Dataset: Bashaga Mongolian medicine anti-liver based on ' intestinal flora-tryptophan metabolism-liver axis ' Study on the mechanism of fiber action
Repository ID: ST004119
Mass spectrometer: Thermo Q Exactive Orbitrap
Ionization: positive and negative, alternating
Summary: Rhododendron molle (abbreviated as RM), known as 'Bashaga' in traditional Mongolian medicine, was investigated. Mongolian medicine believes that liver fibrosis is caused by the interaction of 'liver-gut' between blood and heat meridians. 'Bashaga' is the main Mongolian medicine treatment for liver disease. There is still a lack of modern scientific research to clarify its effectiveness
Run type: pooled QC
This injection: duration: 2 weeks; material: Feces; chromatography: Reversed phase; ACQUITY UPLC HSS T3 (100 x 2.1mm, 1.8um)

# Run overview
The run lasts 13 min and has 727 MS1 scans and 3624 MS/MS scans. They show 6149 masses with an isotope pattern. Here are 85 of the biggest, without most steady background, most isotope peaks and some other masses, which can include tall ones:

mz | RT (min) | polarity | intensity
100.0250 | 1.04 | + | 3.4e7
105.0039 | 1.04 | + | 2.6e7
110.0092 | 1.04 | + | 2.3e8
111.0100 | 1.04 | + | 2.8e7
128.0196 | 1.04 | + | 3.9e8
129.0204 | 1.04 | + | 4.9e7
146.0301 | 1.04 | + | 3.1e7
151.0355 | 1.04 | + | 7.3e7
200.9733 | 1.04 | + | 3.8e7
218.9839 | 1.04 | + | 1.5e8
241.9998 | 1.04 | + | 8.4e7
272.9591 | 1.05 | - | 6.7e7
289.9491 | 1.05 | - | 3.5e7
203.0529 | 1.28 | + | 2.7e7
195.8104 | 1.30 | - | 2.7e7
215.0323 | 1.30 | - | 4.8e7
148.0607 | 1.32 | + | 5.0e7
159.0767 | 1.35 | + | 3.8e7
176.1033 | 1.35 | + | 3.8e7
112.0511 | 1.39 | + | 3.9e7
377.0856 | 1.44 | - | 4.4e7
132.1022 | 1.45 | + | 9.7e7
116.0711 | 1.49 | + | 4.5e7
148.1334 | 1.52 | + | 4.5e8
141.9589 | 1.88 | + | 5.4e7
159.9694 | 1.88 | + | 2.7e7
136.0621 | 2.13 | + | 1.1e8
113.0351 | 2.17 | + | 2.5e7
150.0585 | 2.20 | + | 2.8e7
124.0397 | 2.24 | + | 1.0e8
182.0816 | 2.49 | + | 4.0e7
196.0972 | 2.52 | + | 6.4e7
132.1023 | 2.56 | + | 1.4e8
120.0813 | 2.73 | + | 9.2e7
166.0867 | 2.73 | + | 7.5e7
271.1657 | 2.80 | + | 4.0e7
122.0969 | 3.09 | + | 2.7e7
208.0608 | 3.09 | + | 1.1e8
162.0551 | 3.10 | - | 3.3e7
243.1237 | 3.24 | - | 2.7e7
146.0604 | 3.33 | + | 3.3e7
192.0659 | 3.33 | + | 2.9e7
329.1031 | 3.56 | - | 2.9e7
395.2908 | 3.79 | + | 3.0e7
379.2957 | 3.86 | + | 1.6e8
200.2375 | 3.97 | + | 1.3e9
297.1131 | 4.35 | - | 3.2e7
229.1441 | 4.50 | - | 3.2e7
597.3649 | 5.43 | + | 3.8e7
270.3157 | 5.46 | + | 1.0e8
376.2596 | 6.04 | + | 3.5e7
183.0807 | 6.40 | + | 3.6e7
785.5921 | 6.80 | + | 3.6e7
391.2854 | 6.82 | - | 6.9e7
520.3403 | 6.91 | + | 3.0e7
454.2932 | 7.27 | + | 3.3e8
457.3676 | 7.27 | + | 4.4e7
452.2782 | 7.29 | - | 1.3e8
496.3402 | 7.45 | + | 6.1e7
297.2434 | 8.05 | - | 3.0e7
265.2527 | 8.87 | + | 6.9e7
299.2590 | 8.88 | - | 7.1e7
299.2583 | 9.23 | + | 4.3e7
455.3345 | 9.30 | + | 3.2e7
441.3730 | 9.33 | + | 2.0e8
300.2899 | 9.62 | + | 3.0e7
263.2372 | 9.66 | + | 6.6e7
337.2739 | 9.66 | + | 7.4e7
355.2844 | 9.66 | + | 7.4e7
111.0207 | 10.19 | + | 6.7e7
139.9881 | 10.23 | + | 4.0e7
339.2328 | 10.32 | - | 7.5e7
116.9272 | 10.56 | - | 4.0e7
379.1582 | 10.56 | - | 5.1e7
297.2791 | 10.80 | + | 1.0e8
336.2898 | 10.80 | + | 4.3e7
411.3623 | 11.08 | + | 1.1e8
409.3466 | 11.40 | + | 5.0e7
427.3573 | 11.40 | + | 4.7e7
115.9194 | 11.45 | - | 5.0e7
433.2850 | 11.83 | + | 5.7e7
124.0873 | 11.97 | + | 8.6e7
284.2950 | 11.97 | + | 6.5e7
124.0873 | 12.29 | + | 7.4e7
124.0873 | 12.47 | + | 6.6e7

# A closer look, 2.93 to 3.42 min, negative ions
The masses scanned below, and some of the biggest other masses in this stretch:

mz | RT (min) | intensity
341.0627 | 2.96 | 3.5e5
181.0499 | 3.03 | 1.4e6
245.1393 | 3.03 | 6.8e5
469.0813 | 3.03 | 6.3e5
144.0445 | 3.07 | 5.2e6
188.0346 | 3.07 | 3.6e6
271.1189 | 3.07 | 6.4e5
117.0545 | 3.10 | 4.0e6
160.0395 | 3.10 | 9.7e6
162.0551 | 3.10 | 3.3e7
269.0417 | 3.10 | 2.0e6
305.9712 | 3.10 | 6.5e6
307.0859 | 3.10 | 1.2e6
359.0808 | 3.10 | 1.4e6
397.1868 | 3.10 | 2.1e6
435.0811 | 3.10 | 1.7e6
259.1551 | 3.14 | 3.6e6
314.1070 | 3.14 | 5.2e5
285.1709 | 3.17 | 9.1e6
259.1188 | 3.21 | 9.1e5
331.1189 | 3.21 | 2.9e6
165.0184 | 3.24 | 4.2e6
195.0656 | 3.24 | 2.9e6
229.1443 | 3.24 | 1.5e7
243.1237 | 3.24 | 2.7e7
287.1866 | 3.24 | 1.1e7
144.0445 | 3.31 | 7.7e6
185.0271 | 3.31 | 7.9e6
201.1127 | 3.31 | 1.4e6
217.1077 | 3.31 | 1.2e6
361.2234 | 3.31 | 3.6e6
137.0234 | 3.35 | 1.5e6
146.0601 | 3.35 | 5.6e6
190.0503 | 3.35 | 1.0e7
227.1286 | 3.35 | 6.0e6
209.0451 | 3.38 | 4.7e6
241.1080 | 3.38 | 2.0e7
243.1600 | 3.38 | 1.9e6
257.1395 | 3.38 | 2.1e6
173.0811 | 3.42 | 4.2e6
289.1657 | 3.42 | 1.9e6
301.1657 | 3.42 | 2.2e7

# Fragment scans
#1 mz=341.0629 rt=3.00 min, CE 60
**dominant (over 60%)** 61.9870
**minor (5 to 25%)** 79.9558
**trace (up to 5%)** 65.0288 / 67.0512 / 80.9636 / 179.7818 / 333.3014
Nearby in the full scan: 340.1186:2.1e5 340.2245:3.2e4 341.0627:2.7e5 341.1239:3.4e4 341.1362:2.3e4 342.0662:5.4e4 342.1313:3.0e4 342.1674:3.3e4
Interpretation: Reads as inorganic or metal-containing ion.

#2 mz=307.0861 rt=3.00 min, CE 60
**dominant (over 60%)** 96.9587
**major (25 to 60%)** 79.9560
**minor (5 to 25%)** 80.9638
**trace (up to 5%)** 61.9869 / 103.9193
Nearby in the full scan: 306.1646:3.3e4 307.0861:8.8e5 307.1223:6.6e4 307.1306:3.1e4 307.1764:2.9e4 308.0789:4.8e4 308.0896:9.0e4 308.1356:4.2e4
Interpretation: The ion is C12H19O7S-. A better scan would help confirm this.

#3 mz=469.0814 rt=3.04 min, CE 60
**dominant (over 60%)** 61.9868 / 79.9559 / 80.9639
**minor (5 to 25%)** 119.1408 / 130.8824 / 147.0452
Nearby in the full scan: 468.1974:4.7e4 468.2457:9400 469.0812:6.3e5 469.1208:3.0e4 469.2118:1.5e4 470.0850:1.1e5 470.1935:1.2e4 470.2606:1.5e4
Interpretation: Reads as inorganic or metal-containing ion.

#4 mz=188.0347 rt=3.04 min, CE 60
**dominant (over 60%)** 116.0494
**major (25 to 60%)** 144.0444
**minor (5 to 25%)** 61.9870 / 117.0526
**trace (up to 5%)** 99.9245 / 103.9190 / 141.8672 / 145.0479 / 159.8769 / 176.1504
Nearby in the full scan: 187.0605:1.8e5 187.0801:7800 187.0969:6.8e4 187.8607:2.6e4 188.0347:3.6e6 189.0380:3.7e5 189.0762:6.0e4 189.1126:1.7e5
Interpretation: Mass differences fit CO2 to 144.0444. Best ion formula, uncertain: C10H6NO3-. This ion alone may not settle the call.

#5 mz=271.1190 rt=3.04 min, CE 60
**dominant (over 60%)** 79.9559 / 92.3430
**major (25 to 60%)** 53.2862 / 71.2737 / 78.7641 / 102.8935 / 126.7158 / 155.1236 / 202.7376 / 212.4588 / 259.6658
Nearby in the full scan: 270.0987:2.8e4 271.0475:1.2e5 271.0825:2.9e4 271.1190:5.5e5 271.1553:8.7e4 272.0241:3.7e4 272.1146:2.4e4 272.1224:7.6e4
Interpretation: Best ion formula, uncertain: C13H19O6-. Much of the strong signal is not assigned to this ion.

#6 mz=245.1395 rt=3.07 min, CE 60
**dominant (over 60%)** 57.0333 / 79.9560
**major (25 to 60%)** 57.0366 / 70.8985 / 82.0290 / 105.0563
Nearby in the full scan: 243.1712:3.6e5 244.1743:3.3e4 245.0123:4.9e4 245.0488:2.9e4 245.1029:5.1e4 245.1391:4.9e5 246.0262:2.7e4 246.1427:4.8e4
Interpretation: Best ion formula, uncertain: C12H21O5-. Much of the strong signal is not assigned to this ion.

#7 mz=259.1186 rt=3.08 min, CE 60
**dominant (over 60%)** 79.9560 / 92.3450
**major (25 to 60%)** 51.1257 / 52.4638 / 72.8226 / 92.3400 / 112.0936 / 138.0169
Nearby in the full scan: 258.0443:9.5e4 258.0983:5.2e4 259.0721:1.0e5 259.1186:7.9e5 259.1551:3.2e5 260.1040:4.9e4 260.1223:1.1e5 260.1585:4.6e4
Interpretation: Best ion formula, uncertain: C12H19O6-. A better scan would help confirm this. Much of the strong signal is not assigned to this ion.

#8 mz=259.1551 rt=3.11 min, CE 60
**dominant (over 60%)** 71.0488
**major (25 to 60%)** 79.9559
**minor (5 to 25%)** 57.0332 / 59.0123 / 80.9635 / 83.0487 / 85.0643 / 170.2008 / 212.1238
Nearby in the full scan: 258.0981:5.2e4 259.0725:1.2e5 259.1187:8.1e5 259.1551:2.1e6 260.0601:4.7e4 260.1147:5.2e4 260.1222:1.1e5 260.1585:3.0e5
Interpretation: The ion is C13H23O5-.

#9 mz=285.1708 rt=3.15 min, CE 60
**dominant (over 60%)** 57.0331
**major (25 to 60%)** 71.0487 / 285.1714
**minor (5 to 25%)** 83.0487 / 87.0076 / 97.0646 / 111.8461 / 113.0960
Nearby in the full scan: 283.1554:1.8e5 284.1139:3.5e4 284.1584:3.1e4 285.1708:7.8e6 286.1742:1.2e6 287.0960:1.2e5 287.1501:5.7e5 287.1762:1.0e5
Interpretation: Best ion formula, uncertain: C15H25O5-.

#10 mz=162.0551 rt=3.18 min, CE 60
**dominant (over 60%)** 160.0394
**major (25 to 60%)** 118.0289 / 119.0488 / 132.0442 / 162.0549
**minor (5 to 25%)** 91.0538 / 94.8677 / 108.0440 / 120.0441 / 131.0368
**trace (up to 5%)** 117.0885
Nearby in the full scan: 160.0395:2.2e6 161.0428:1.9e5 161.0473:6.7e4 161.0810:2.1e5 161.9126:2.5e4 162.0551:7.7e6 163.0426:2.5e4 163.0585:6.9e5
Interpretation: Mass differences fit CH2O to 132.0442, C2H2O to 120.0441, HNCO to 119.0488. Formula: undetermined. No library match.

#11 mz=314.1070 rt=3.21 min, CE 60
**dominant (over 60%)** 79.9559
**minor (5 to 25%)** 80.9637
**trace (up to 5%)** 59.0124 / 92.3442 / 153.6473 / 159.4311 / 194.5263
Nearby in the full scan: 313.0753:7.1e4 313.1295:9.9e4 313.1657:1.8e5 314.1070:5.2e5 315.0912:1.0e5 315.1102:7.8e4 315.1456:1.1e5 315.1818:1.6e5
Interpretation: Best ion formula, uncertain: C14H20NO5S-. A better scan would help confirm this.

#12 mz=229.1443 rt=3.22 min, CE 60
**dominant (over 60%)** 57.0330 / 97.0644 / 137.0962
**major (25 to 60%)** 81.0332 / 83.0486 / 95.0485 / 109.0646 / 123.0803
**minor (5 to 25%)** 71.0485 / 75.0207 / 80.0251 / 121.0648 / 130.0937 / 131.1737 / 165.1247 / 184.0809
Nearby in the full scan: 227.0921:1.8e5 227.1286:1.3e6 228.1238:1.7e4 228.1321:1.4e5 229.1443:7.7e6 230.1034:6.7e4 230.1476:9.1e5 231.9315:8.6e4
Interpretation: Best ion formula, uncertain: C12H21O4-. A better scan would help confirm this.

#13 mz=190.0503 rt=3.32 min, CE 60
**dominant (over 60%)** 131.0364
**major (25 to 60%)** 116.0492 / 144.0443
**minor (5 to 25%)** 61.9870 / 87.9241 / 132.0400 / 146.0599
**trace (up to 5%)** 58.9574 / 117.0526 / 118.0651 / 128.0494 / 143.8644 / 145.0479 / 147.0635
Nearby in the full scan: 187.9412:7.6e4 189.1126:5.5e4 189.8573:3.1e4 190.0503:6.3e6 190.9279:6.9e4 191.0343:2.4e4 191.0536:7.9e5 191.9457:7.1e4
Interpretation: Mass differences fit CO2 to 146.0599, CH2O2 to 144.0443, C2H2O3 to 116.0492. The ion is C10H8NO3-.

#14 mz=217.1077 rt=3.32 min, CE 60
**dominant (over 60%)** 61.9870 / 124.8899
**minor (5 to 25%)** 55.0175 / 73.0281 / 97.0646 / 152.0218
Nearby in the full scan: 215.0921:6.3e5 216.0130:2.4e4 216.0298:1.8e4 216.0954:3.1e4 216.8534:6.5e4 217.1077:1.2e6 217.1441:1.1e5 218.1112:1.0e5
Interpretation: Reads as inorganic or metal-containing ion.

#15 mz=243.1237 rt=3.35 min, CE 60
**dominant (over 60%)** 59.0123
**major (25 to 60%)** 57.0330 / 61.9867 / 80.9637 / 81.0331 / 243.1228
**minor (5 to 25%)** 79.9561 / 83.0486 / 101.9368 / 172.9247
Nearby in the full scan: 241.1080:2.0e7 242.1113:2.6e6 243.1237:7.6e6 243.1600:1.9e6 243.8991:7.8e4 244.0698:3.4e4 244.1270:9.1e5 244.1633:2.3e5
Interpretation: Best ion formula, uncertain: C12H19O5-. A better scan would help confirm this. Much of the strong signal is not assigned to this ion.

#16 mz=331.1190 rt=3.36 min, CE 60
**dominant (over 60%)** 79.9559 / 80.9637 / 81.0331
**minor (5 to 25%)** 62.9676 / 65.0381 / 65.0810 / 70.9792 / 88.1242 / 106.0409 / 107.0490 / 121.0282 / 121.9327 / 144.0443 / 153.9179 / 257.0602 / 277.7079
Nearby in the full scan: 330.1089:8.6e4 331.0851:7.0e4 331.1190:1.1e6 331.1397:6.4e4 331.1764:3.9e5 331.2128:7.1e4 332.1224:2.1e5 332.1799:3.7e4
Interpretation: Best ion formula, uncertain: C18H19O6-. This ion alone may not settle the call. Much of the strong signal is not assigned to this ion.

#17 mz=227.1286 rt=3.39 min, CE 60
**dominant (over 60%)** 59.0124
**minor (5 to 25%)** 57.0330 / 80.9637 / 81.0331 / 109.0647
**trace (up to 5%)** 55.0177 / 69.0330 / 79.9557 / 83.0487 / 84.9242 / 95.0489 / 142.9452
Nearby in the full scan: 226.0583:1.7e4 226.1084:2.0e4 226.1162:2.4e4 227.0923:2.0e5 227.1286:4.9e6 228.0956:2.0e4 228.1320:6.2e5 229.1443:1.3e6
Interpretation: Best ion formula, uncertain: C12H19O4-.

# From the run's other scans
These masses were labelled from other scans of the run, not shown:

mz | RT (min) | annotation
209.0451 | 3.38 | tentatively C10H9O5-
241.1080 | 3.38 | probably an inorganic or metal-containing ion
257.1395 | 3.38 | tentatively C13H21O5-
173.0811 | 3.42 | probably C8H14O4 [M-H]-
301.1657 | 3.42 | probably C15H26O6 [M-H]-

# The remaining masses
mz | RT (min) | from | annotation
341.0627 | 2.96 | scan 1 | probably an inorganic or metal-containing ion
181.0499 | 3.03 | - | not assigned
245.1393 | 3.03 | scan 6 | tentatively C12H21O5- (the spectrum may be mixed)
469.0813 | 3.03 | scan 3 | probably an inorganic or metal-containing ion
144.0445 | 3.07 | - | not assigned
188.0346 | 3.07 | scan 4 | tentatively C10H6NO3-
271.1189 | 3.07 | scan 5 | tentatively C13H19O6- (the spectrum may be mixed)
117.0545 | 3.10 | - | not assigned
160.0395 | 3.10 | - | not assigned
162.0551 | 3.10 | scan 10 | not assigned
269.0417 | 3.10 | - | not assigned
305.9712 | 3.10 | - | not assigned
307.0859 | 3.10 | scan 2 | probably C12H19O7S-
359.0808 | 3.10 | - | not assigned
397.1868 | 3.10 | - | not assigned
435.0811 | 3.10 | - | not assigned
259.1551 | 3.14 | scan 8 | probably C13H23O5-
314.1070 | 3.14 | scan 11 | tentatively C14H20NO5S-
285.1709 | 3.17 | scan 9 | tentatively C15H25O5-
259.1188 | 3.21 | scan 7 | tentatively C12H19O6- (the spectrum may be mixed)
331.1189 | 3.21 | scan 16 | tentatively C18H19O6- (the spectrum may be mixed)
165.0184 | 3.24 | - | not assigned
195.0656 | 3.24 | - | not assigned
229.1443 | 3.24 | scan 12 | tentatively C12H21O4-
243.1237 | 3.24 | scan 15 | tentatively C12H19O5- (the spectrum may be mixed)
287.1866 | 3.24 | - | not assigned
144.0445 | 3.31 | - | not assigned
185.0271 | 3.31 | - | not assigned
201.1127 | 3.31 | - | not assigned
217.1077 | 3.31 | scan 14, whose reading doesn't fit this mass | not assigned
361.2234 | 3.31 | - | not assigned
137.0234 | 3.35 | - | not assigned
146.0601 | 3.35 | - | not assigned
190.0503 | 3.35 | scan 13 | probably C10H8NO3-
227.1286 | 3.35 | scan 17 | tentatively C12H19O4-
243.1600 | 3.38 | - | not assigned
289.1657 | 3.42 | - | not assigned